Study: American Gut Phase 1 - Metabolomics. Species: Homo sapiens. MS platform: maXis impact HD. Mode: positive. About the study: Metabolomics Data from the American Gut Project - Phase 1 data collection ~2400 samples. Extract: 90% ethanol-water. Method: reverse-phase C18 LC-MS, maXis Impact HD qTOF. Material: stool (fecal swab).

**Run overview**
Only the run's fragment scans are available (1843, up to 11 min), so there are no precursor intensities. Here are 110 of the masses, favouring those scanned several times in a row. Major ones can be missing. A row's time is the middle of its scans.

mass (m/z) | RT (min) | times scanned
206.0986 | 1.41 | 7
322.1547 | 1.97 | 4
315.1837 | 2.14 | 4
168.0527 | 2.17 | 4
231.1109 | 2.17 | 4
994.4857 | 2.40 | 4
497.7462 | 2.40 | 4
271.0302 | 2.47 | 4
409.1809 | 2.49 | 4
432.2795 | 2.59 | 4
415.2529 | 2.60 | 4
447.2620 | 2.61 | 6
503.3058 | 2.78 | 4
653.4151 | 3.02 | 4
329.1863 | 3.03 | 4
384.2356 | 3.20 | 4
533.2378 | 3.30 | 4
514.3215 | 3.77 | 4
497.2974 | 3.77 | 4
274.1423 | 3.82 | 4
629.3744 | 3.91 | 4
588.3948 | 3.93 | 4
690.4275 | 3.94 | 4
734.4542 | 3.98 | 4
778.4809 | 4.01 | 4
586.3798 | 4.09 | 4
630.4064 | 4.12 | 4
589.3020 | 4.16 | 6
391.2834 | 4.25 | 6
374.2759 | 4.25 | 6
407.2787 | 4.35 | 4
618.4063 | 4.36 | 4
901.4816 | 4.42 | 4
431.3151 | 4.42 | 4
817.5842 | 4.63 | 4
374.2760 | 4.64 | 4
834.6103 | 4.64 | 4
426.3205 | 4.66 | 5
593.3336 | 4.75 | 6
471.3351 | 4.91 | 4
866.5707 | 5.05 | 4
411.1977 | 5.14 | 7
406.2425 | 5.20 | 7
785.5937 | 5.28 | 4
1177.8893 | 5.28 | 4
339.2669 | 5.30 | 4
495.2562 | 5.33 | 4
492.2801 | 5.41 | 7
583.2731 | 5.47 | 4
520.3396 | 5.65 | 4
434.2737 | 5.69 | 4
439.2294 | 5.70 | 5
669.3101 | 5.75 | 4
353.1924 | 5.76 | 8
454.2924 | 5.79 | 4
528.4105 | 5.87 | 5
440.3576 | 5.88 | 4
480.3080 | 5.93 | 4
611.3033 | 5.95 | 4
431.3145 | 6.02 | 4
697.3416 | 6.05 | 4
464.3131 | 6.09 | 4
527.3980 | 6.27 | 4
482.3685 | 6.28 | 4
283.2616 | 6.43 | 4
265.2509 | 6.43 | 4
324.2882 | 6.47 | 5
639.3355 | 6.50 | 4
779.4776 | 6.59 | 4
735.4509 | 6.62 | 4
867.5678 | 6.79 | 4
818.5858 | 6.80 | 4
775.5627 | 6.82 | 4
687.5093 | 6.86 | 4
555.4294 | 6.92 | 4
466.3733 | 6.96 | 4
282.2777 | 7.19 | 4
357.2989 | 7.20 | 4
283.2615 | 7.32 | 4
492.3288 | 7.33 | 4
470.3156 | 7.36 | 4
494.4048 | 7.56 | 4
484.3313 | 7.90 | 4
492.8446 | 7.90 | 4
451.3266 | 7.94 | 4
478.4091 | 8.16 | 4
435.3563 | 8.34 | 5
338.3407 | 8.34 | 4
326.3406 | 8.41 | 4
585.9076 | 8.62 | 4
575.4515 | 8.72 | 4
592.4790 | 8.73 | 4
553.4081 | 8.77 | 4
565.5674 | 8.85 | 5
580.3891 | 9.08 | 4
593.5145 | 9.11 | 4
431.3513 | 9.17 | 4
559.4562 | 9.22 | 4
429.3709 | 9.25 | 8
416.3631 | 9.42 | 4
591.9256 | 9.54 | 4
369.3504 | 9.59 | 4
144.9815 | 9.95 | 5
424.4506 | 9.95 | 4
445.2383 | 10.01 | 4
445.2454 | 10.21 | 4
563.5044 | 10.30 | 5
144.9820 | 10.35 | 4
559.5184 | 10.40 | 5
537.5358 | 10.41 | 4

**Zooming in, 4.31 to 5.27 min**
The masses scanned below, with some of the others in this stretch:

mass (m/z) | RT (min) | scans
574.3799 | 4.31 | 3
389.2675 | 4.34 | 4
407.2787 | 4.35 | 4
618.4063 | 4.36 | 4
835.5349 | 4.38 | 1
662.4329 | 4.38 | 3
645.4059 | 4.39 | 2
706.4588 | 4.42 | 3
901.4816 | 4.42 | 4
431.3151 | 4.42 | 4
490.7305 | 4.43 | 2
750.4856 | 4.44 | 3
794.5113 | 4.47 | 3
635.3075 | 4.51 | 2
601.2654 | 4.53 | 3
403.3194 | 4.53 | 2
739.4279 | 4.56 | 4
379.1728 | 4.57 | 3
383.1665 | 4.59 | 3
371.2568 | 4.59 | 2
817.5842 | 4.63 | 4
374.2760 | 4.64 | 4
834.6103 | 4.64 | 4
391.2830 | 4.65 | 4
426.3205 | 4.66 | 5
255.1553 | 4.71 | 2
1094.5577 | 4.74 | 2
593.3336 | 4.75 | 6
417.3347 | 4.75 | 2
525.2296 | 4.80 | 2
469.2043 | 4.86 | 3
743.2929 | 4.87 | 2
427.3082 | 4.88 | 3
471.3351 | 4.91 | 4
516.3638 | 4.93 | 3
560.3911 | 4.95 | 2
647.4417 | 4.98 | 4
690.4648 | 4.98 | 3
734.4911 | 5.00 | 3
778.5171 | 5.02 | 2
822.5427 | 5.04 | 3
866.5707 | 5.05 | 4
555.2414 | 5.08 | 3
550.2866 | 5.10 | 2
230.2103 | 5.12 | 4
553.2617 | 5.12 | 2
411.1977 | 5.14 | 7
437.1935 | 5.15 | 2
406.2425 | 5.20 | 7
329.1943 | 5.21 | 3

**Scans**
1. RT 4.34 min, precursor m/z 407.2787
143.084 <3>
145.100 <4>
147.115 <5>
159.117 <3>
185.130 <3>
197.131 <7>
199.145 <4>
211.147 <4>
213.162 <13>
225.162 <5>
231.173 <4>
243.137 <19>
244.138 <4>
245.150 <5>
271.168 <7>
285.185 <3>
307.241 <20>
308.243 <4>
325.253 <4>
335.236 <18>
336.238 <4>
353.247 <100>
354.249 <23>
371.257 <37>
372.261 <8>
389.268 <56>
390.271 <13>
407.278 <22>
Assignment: C24H38O5, [M+H]+: 3-alpha-7-beta-12-keto or an isomer (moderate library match). CC(CCC(=O)O)C1CCC2C3C(O)CC4CC(O)CCC4(C)C3CC(=O)C12C.
Peak assignments: 143.084 C11H11+ | 145.100 C11H13+ | 147.115 C11H15+ | 159.117 C12H15+ | 185.130 C14H17+ | 197.131 C15H17+ | 199.145 C15H19+ | 211.147 C16H19+ | 213.162 C16H21+ loss of C8H18O5 | 231.173 C16H23O+ loss of C8H16O4 | 245.150 C16H21O2+ loss of C8H18O3 | 307.241 C23H31+ | 325.253 C23H33O+ | 335.236 C24H31O+ | 353.247 C24H33O2+ loss of 3 H2O | 389.268 C24H37O4+ loss of H2O | 407.278 C24H39O5+ (precursor)

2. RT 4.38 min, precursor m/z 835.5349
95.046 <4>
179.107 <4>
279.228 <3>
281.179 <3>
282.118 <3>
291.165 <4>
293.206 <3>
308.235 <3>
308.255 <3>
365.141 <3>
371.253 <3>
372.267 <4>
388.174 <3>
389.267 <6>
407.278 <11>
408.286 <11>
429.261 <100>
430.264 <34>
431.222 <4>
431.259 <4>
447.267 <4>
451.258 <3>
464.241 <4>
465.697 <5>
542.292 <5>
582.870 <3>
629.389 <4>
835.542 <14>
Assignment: Appears at about the same time as scan 1, and together they fit one molecule, C24H38O5, as [M+H]+ there and [2M+Na]+ here. So this ion is probably C48H76NaO10+.
Peak assignments: 95.046 C4H8NaO+ | 179.107 C11H15O2+

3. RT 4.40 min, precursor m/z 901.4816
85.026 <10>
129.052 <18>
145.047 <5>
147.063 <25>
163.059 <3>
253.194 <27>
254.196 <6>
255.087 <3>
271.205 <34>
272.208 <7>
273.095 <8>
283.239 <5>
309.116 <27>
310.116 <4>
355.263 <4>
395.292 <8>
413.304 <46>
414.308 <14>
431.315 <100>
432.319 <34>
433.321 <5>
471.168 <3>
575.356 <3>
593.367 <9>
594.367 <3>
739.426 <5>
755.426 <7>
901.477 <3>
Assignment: [M+H]+ of C45H72O18; a weak lead is CC1OC(OC2C(OC3CCC4(C)C(=CCC5C4CCC4(C)C5CC5OC6(CCC(CO)CO6)C(C)C54)C3)OC(CO)C(O)C2OC2OC(CO)C(O)C(O)C2O)C(O)C(O)C1O or something close to it. (p = 0.52).
Peak assignments: 85.026 C4H5O2+ | 129.052 C6H9O3+ | 145.047 C6H9O4+ | 147.063 C6H11O4+ | 253.194 C19H25+ | 271.205 C19H27O+ | 273.095 C12H17O7+ | 283.239 C21H31+ | 309.116 C12H21O9+ | 395.292 C27H39O2+ | 413.304 C27H41O3+ | 431.315 C27H43O4+ | 593.367 C33H53O9+ | 755.426 C43H63O11+ | 901.477 C45H73O18+ (precursor)

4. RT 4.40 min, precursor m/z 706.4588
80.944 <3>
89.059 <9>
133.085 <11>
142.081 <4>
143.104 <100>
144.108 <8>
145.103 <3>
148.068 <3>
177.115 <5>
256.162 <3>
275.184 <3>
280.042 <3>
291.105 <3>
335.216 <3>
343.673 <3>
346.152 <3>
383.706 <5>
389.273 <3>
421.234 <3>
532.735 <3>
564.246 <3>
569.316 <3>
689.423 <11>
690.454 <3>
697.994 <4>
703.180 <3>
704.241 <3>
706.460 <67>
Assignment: Best ion formula, uncertain: C32H68NO15+. A better scan would help confirm this. (p = 0.81).
Peak assignments: 89.059 C4H9O2+ | 143.104 C8H15O2+ | 689.423 C32H65O15+ loss of NH3 | 706.460 C32H68NO15+ (precursor)

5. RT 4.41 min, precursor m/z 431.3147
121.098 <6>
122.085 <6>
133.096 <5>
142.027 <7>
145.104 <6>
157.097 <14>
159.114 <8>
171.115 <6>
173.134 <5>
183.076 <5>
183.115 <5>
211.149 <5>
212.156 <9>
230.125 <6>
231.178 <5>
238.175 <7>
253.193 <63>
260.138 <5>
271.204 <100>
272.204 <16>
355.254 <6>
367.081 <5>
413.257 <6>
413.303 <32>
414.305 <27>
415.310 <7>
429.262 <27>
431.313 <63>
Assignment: Best ion formula, uncertain: C27H43O4+. (p = 0.87).
Peak assignments: 159.114 C12H15+ | 171.115 C13H15+ | 183.115 C14H15+ | 211.149 C16H19+ | 253.193 C19H25+ loss of C8H18O4 | 271.204 C19H27O+ loss of C8H16O3 | 413.303 C27H41O3+ loss of H2O | 431.313 C27H43O4+ (precursor)

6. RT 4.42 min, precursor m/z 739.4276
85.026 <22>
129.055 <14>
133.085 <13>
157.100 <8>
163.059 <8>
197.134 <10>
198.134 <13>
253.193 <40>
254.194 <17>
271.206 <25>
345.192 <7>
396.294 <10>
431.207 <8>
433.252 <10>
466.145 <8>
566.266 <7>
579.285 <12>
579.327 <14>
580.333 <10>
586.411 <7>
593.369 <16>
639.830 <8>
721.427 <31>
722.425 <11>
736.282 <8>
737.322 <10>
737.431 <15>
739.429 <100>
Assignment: Best ion formula, uncertain: C39H63O13+. A better scan would help confirm this.

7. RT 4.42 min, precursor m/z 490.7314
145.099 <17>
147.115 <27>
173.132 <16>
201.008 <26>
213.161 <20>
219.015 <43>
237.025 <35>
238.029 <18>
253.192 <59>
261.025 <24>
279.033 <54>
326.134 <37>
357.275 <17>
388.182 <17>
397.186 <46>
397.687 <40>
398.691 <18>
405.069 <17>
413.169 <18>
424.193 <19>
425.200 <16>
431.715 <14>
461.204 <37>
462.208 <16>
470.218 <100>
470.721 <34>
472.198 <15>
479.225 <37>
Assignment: Losses from the precursor: HF to 470.721.

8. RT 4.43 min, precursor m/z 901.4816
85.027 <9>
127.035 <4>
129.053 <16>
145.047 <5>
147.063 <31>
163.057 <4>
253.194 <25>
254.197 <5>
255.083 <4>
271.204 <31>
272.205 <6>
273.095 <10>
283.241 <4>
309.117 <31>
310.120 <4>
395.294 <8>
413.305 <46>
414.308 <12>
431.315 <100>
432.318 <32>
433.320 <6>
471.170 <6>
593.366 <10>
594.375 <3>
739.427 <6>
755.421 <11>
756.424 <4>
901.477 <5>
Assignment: [M+H]+ of C45H72O18; a weak lead is CC1OC(OC2C(OC3CCC4(C)C(=CCC5C4CCC4(C)C5CC5OC6(CCC(CO)CO6)C(C)C54)C3)OC(CO)C(O)C2OC2OC(CO)C(O)C(O)C2O)C(O)C(O)C1O or something close to it. (p = 0.52). Likely class: Steroids and steroid derivatives.
Peak assignments: 85.027 C4H5O2+ | 129.053 C6H9O3+ | 145.047 C6H9O4+ | 147.063 C6H11O4+ | 163.057 C6H11O5+ | 253.194 C19H25+ | 271.204 C19H27O+ | 273.095 C12H17O7+ | 309.117 C12H21O9+ | 413.305 C27H41O3+ | 431.315 C27H43O4+ | 593.366 C33H53O9+ | 755.421 C39H63O14+ loss of C6H10O4 | 901.477 C45H73O18+ (precursor)

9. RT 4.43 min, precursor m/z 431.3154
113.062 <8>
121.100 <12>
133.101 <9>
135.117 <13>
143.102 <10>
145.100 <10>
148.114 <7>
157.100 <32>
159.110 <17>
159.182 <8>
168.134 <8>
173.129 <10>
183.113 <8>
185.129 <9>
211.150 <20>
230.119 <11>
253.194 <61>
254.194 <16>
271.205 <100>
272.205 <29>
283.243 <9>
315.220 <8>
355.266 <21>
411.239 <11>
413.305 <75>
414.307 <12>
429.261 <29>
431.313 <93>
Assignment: Best ion formula, uncertain: C27H43O4+. (p = 0.89).
Peak assignments: 121.100 C9H13+ | 133.101 C10H13+ | 135.117 C10H15+ | 145.100 C11H13+ | 157.100 C12H13+ | 253.194 C19H25+ loss of C8H18O4 | 271.205 C19H27O+ loss of C8H16O3 | 283.243 C21H31+ loss of C6H12O4 | 413.305 C27H41O3+ loss of H2O | 431.313 C27H43O4+ (precursor)

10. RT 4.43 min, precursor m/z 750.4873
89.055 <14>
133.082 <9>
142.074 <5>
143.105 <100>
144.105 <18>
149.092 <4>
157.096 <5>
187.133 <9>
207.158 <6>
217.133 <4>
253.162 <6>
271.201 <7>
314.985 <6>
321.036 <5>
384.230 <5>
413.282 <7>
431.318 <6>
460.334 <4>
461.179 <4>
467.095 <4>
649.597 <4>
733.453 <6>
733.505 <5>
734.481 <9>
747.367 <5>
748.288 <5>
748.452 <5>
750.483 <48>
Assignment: Likely formula C34H68O16 ([M+NH4]+, ion C34H72NO16+). A better scan would help confirm this. (p = 0.79).
Chance of each structure for C34H68O16 [M+NH4]+: CCCCCC(=O)OCCOCCOCCOCCOCCOCCOCCOCCOCCOCCOCCOCCOCCOCCO (in silico), p=0.14 | not listed, p=0.86
Peak assignments: 143.105 C8H15O2+ | 187.133 C10H19O3+ | 207.158 C10H23O4+ | 253.162 C11H25O6+ | 384.230 C27H30NO+ | 733.453 C34H69O16+ loss of NH3 | 750.483 C34H72NO16+ (precursor)

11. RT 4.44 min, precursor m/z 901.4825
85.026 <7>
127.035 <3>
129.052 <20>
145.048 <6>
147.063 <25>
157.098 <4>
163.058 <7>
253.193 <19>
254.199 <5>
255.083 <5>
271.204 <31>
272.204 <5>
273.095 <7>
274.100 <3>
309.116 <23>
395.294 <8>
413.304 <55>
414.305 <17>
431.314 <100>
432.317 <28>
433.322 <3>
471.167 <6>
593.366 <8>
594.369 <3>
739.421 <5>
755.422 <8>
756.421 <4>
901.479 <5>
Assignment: [M+H]+ of C45H72O18; a weak lead is CC1OC(OC2C(OC3CCC4(C)C(=CCC5C4CCC4(C)C5CC5OC6(CCC(CO)CO6)C(C)C54)C3)OC(CO)C(O)C2OC2OC(CO)C(O)C(O)C2O)C(O)C(O)C1O or something close to it. (p = 0.52). Likely class: Steroids and steroid derivatives.
Peak assignments: 145.048 C6H9O4+ | 147.063 C6H11O4+ | 163.058 C6H11O5+ | 253.193 C19H25+ | 255.083 C12H15O6+ | 271.204 C19H27O+ | 273.095 C12H17O7+ | 309.116 C12H21O9+ | 413.304 C27H41O3+ | 431.314 C27H43O4+ | 593.366 C33H53O9+ | 739.421 C39H63O13+ loss of C6H10O5 | 755.422 C39H63O14+ loss of C6H10O4 | 901.479 C45H73O18+ (precursor)

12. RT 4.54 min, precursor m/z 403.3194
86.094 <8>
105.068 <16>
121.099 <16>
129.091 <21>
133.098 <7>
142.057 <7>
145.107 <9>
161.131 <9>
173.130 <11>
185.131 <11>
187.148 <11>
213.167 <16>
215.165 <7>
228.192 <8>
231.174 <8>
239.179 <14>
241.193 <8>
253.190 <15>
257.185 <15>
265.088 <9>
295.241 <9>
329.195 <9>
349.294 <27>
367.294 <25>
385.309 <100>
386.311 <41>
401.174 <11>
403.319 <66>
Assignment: Ion formula C26H43O3+; adduct and structure open. (p = 0.92).
Chance of each structure for C26H42O3 [M+H]+: CC(CCCC(C)(C)O)C1CCC2C(C=CC3=CC(O)CC(O)C3)=CCCC21C, p=0.04 | CC(=O)C(C)CC(C)C1CCC2C3C(=O)CC4CC(O)CCC4(C)C3CCC12C, p=0.04 | CC(CCCC(C)(C)O)C1CCC2C(=CC=C3CC(O)CCC3=O)CCCC21C, p=0.04 | not listed, p=0.88
Peak assignments: 105.068 C8H9+ | 121.099 C9H13+ | 129.091 C7H13O2+ | 161.131 C12H17+ | 173.130 C13H17+ | 185.131 C14H17+ | 187.148 C14H19+ | 215.165 C12H23O3+ loss of C14H20 | 231.174 C16H23O+ loss of C10H20O2 | 241.193 C18H25+ loss of C8H18O3 | 367.294 C26H39O+ loss of 2 H2O | 385.309 C26H41O2+ loss of H2O | 403.319 C26H43O3+ (precursor)

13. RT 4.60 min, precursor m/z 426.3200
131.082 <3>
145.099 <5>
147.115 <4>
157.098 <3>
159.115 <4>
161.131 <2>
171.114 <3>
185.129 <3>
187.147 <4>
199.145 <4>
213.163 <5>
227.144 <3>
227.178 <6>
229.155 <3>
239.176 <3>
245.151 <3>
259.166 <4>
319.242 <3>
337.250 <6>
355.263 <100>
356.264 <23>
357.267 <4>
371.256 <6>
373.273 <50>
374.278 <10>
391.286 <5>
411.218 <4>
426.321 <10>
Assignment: Neutral formula C24H40O5 ([M+NH4]+); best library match cholic acid, SMILES CC(CCC(=O)O)C1CCC2C3C(O)CC4CC(O)CCC4(C)C3CC(O)C12C. A positional isomer or stereoisomer could give the same spectrum.
Peak assignments: 145.099 C11H13+ | 147.115 C11H15+ | 159.115 C12H15+ | 161.131 C12H17+ | 185.129 C14H17+ | 199.145 C15H19+ | 213.163 C16H21+ | 227.144 C16H19O+ | 227.178 C17H23+ | 319.242 C17H35O5+ loss of C7H9N | 337.250 C24H33O+ | 355.263 C24H35O2+ | 373.273 C24H37O3+ loss of 2 H2O + NH3 | 391.286 C24H39O4+ loss of H2O + NH3 | 426.321 C24H44NO5+ (precursor)

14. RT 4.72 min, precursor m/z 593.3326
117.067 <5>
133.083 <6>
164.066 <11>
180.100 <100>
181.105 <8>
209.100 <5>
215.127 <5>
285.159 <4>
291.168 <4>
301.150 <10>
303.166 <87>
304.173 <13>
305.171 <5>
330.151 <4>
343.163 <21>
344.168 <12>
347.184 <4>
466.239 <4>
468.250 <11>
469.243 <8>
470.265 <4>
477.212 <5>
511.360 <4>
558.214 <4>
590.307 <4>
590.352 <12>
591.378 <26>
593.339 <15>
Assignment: Likely formula C33H44N4O6 ([M+H]+, ion C33H45N4O6+). (p = 0.94). Likely class: Tetrapyrroles and derivatives.
Chance of each structure for C33H44N4O6 [M+H]+: Urobilinogen, CCC1=C(C)C(Cc2[nH]c(Cc3[nH]c(CC4NC(=O)C(C)=C4CC)c(C)c3CCC(=O)O)c(CCC(=O)O)c2C)NC1=O, p=0.47 | CCC1=C(C)C(Cc2[nH]c(Cc3[nH]c(CC4NC(=O)C(CC)=C4C)c(C)c3CCC(=O)O)c(CCC(=O)O)c2C)NC1=O, p=0.14 | not listed, p=0.39
Peak assignments: 164.066 C4H10N3O4+ | 209.100 C8H17O6+ | 304.173 C14H26NO6+ | 466.239 C31H32NO3+ | 477.212 C26H29N4O5+ loss of C7H16O

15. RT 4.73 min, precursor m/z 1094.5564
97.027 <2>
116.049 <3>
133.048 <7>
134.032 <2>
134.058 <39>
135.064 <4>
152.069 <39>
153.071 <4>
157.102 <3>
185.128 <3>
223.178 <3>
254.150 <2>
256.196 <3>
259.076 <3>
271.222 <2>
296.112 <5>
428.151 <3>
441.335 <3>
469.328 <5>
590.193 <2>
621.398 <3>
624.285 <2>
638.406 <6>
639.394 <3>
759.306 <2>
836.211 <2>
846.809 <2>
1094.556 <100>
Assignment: Likely formula C55H83NO21 ([M+H]+, ion C55H84NO21+). (p = 0.74).
Chance of each structure for C55H83NO21 [M+H]+: avenacin A-1, CNc1ccccc1C(=O)OC1CC2(C)C(O)CC3(C)C4(C)CCC5C(C)(CO)C(OC6OCC(OC7OC(CO)C(O)C(O)C7O)C(O)C6OC6OC(CO)C(O)C(O)C6O)CCC5(C)C4CC4OC43C2CC1(C)C=O, p=0.39 | CNc1ccc(C(=O)OC2CC3(C)CCC4(C)C5(C)CCC6C(C)(CO)C(OC7OCC(OC8OC(CO)C(O)C(O)C8O)C(O)C7OC7OC(CO)C(O)C(O)C7O)CCC6(C)C5CC5OC54C3(O)CC2(C)C=O)cc1, p=0.16 | CNc1ccccc1C(=O)OC1CC2(C)CCC3(C)C4(C)CCC5C(C)(CO)C(OC6OCC(OC7OC(CO)C(O)C(O)C7O)C(O)C6OC6OC(CO)C(O)C(O)C6O)CCC5(C)C4CC4OC43C2(O)CC1(C)C=O, p=0.09 | not listed, p=0.36
Peak assignments: 97.027 C5H5O2+ | 116.049 C8H6N+ | 133.048 C5H9O4+ | 134.058 C8H8NO+ | 135.064 C5H11O4+ | 152.069 C8H10NO2+ | 157.102 C12H13+ | 259.076 C18H11O2+ | 296.112 C14H18NO6+ | 441.335 C29H45O3+ | 469.328 C30H45O4+ | 621.398 C35H57O9+ | 624.285 C27H46NO15+ | 759.306 C35H51O18+ | 1094.556 C55H84NO21+ (precursor)

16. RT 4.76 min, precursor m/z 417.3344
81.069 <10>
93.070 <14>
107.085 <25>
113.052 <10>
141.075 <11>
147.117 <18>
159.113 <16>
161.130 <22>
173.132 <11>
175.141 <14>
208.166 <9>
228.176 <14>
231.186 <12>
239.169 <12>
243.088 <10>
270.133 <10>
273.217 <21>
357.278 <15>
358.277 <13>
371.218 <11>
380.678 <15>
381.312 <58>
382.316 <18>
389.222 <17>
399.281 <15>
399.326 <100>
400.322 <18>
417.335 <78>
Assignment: Ion formula C27H45O3+; adduct and structure open. (p = 0.97).
Chance of each structure for C27H44O3 [M+H]+: Calcitriol, C=C1C(=CC=C2CCCC3(C)C2CCC3C(C)CCCC(C)(C)O)CC(O)CC1O, p=0.34 | Secalciferol, C=C1CCC(O)CC1=CC=C1CCCC2(C)C1CCC2C(C)CCC(O)C(C)(C)O, p=0.17 | Tacalcitol, C=C1C(=CC=C2CCCC3(C)C2CCC3C(C)CCC(O)C(C)C)CC(O)CC1O, p=0.06 | not listed, p=0.43
Peak assignments: 81.069 C6H9+ | 93.070 C7H9+ | 107.085 C8H11+ | 147.117 C11H15+ | 161.130 C12H17+ | 173.132 C13H17+ | 273.217 C19H29O+ loss of C8H16O2 | 357.278 C24H37O2+ loss of C3H8O | 381.312 C27H41O+ loss of 2 H2O | 399.326 C27H43O2+ loss of H2O | 417.335 C27H45O3+ (precursor)

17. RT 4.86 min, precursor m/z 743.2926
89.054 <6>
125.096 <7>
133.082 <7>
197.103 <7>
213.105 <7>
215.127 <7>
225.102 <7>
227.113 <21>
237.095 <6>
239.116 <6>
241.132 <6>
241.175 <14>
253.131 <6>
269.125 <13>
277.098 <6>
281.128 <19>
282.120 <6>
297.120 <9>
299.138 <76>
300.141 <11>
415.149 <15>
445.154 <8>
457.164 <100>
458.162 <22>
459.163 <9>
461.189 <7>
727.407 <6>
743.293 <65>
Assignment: Best ion formula, uncertain: C39H43N4O11+. A better scan would help confirm this. (p = 0.70).
Peak assignments: 125.096 C8H13O+ | 197.103 C8H13N4O2+ | 213.105 C6H17N2O6+ | 225.102 C14H13N2O+ | 239.116 C15H15N2O+ | 241.132 C15H17N2O+ | 299.138 C17H19N2O3+ | 743.293 C39H43N4O11+ (precursor)

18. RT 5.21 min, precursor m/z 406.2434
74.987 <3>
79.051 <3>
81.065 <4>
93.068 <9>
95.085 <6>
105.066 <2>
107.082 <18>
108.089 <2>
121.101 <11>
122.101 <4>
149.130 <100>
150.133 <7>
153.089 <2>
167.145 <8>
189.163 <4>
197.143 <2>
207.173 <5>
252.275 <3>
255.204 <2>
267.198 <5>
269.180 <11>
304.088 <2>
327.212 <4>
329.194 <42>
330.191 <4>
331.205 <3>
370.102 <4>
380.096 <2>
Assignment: Likely formula C19H32O8 ([M+NH4]+, ion C19H36NO8+). (p = 0.96). Likely class: Carboxylic acids and derivatives.
Peak assignments: 93.068 C7H9+ | 95.085 C7H11+ | 121.101 C9H13+ | 149.130 C11H17+ | 189.163 C14H21+ | 207.173 C14H23O+ loss of C5H13NO7 | 327.212 C18H31O5+ loss of CH5NO3 | 329.194 C17H29O6+ loss of C2H7NO2 | 330.191 C16H28NO6+ loss of C3H8O2

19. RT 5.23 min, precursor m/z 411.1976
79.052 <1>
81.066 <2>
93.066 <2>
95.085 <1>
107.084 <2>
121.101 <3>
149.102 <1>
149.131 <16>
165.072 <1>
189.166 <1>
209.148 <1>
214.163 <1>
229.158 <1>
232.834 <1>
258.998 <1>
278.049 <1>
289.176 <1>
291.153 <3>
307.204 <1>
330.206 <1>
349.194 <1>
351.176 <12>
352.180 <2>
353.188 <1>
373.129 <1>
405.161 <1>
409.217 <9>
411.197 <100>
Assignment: Comes out with scan 18, and together they fit one molecule, C19H32O8, as [M+NH4]+ there and [M+Na]+ here. The ion is then C19H32NaO8+.
Peak assignments: 95.085 C7H11+ | 121.101 C9H13+ | 209.148 C11H22NaO2+ | 229.158 C16H21O+ | 291.153 C15H24NaO4+ loss of C4H8O4 | 349.194 C18H30NaO5+ loss of CH2O3 | 351.176 C17H28NaO6+ loss of C2H4O2 | 353.188 C17H30NaO6+ loss of C2H2O2 | 411.197 C19H32NaO8+ (precursor)

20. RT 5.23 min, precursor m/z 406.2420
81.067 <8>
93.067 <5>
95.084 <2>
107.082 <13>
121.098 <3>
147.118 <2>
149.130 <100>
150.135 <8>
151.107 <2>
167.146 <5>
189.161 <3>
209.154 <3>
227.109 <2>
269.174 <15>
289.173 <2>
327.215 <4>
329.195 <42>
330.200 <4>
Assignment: Likely formula C19H32O8 ([M+NH4]+, ion C19H36NO8+). (p = 0.97). Likely class: Carboxylic acids and derivatives.
Peak assignments: 149.130 C11H17+ | 269.174 C15H25O4+ loss of C4H11NO4 | 329.195 C17H29O6+ loss of C2H7NO2

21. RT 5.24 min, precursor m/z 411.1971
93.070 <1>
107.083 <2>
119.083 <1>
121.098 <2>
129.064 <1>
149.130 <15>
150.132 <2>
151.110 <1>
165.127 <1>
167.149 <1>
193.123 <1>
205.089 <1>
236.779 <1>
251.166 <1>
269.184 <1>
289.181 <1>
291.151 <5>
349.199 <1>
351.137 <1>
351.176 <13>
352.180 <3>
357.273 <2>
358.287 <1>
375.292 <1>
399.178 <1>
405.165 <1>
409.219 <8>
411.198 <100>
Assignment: Comes out with scan 18, and the two masses fit one molecule, C19H32O8, as [M+NH4]+ there and [M+Na]+ here. So this ion is probably C19H32NaO8+.
Peak assignments: 93.070 C7H9+ | 165.127 C11H17O+ | 193.123 C12H17O2+ | 269.184 C17H26NaO+ loss of C2H6O7 | 289.181 C18H25O3+ | 349.199 C18H30NaO5+ loss of CH2O3 | 351.137 C16H24NaO7+ loss of C3H8O | 351.176 C17H28NaO6+ loss of C2H4O2 | 411.198 C19H32NaO8+ (precursor)

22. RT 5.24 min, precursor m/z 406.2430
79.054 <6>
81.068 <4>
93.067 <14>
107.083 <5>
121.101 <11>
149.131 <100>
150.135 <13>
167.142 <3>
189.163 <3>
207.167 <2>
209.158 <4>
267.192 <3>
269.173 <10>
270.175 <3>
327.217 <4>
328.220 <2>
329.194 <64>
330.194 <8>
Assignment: Likely formula C19H32O8 ([M+NH4]+, ion C19H36NO8+). (p = 0.98). Likely class: Carboxylic acids and derivatives.
Peak assignments: 79.054 C6H7+ | 81.068 C6H9+ | 121.101 C9H13+ | 149.131 C11H17+ | 269.173 C15H25O4+ loss of C4H11NO4 | 329.194 C17H29O6+ loss of C2H7NO2

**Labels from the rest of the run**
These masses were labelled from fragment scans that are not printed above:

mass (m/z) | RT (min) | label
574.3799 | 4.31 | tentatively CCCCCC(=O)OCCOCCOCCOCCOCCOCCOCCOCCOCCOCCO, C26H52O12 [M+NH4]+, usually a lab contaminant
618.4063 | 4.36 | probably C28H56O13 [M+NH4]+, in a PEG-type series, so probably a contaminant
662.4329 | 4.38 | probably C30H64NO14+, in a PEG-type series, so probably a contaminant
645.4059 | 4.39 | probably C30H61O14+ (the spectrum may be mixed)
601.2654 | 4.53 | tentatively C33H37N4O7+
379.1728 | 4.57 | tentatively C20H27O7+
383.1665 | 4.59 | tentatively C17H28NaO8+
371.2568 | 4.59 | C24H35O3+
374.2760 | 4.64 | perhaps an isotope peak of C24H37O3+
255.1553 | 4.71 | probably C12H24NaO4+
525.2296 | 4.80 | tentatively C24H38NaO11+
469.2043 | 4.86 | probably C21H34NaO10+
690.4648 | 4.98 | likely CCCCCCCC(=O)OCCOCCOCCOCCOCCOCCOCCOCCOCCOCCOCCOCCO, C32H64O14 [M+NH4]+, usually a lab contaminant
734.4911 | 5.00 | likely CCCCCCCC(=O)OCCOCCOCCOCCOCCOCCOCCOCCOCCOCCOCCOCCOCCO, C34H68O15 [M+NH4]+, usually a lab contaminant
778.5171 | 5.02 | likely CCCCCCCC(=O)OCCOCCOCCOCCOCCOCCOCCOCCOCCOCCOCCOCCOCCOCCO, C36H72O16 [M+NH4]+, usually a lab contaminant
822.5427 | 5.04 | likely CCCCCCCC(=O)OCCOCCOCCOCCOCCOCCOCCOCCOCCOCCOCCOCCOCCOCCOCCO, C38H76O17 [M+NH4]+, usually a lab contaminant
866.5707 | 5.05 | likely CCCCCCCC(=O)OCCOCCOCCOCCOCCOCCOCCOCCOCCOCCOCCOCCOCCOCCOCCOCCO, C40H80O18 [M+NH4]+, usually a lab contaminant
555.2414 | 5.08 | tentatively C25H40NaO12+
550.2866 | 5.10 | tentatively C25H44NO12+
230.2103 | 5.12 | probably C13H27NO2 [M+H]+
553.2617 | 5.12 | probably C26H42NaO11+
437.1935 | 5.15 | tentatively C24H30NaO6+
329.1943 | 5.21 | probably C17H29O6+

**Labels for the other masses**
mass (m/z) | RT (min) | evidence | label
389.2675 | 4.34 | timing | probably [M+H-H2O]+ of the molecule that gives 407.2787 (tentatively 3-alpha-7-beta-12-keto or an isomer)
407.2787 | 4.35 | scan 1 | tentatively 3-alpha-7-beta-12-keto or an isomer, C24H38O5 [M+H]+
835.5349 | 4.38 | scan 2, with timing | probably [2M+Na]+ of the molecule that gives 407.2787 (tentatively 3-alpha-7-beta-12-keto or an isomer)
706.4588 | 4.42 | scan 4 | tentatively C32H68NO15+, in a PEG-type series, so probably a contaminant
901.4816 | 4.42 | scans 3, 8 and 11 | tentatively CC1OC(OC2C(OC3CCC4(C)C(=CCC5C4CCC4(C)C5CC5OC6(CCC(CO)CO6)C(C)C54)C3)OC(CO)C(O)C2OC2OC(CO)C(O)C(O)C2O)C(O)C(O)C1O or an isomer, C45H72O18 [M+H]+
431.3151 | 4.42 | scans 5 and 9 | tentatively C27H43O4+
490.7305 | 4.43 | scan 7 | unlabelled
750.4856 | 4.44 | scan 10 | probably C34H68O16 [M+NH4]+, in a PEG-type series, so probably a contaminant
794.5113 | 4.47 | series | probably an ethoxylated polymer, one of a series 44.026 Da apart in neutral mass
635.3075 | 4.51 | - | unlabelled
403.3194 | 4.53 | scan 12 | C26H43O3+
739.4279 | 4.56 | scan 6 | tentatively C39H63O13+
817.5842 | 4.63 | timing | probably [2M+H]+ of the molecule that gives 426.3205 (putatively cholic acid)
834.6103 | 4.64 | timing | probably [2M+NH4]+ of the molecule that gives 426.3205 (putatively cholic acid)
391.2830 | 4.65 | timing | probably [M+H-H2O]+ of the molecule that gives 426.3205 (putatively cholic acid)
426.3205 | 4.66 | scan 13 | putatively cholic acid, C24H40O5 [M+NH4]+
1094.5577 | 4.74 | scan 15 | probably C55H83NO21 [M+H]+
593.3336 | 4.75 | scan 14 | probably C33H44N4O6 [M+H]+
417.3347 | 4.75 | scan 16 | C27H45O3+
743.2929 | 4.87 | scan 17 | tentatively C39H43N4O11+
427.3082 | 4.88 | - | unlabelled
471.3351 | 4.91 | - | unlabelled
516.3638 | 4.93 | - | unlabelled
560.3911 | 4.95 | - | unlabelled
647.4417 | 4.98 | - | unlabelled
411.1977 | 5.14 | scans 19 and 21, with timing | probably [M+Na]+ of the molecule that gives 406.2425 (C19H32O8)
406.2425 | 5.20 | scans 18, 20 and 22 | probably C19H32O8 [M+NH4]+

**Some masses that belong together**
- At 4.35 min, 3 masses probably come from one molecule, tentatively 3-alpha-7-beta-12-keto or an isomer (C24H38O5): 407.2787 [M+H]+, 389.2675 [M+H-H2O]+ and 835.5349 [2M+Na]+.
- At 4.66 min, 4 masses probably come from one molecule, putatively cholic acid (C24H40O5): 426.3205 [M+NH4]+, 391.2830 [M+H-H2O]+, 817.5842 [2M+H]+ and 834.6103 [2M+NH4]+.
- At 5.20 min, 2 masses probably come from one molecule, C19H32O8: 406.2425 [M+NH4]+ and 411.1977 [M+Na]+.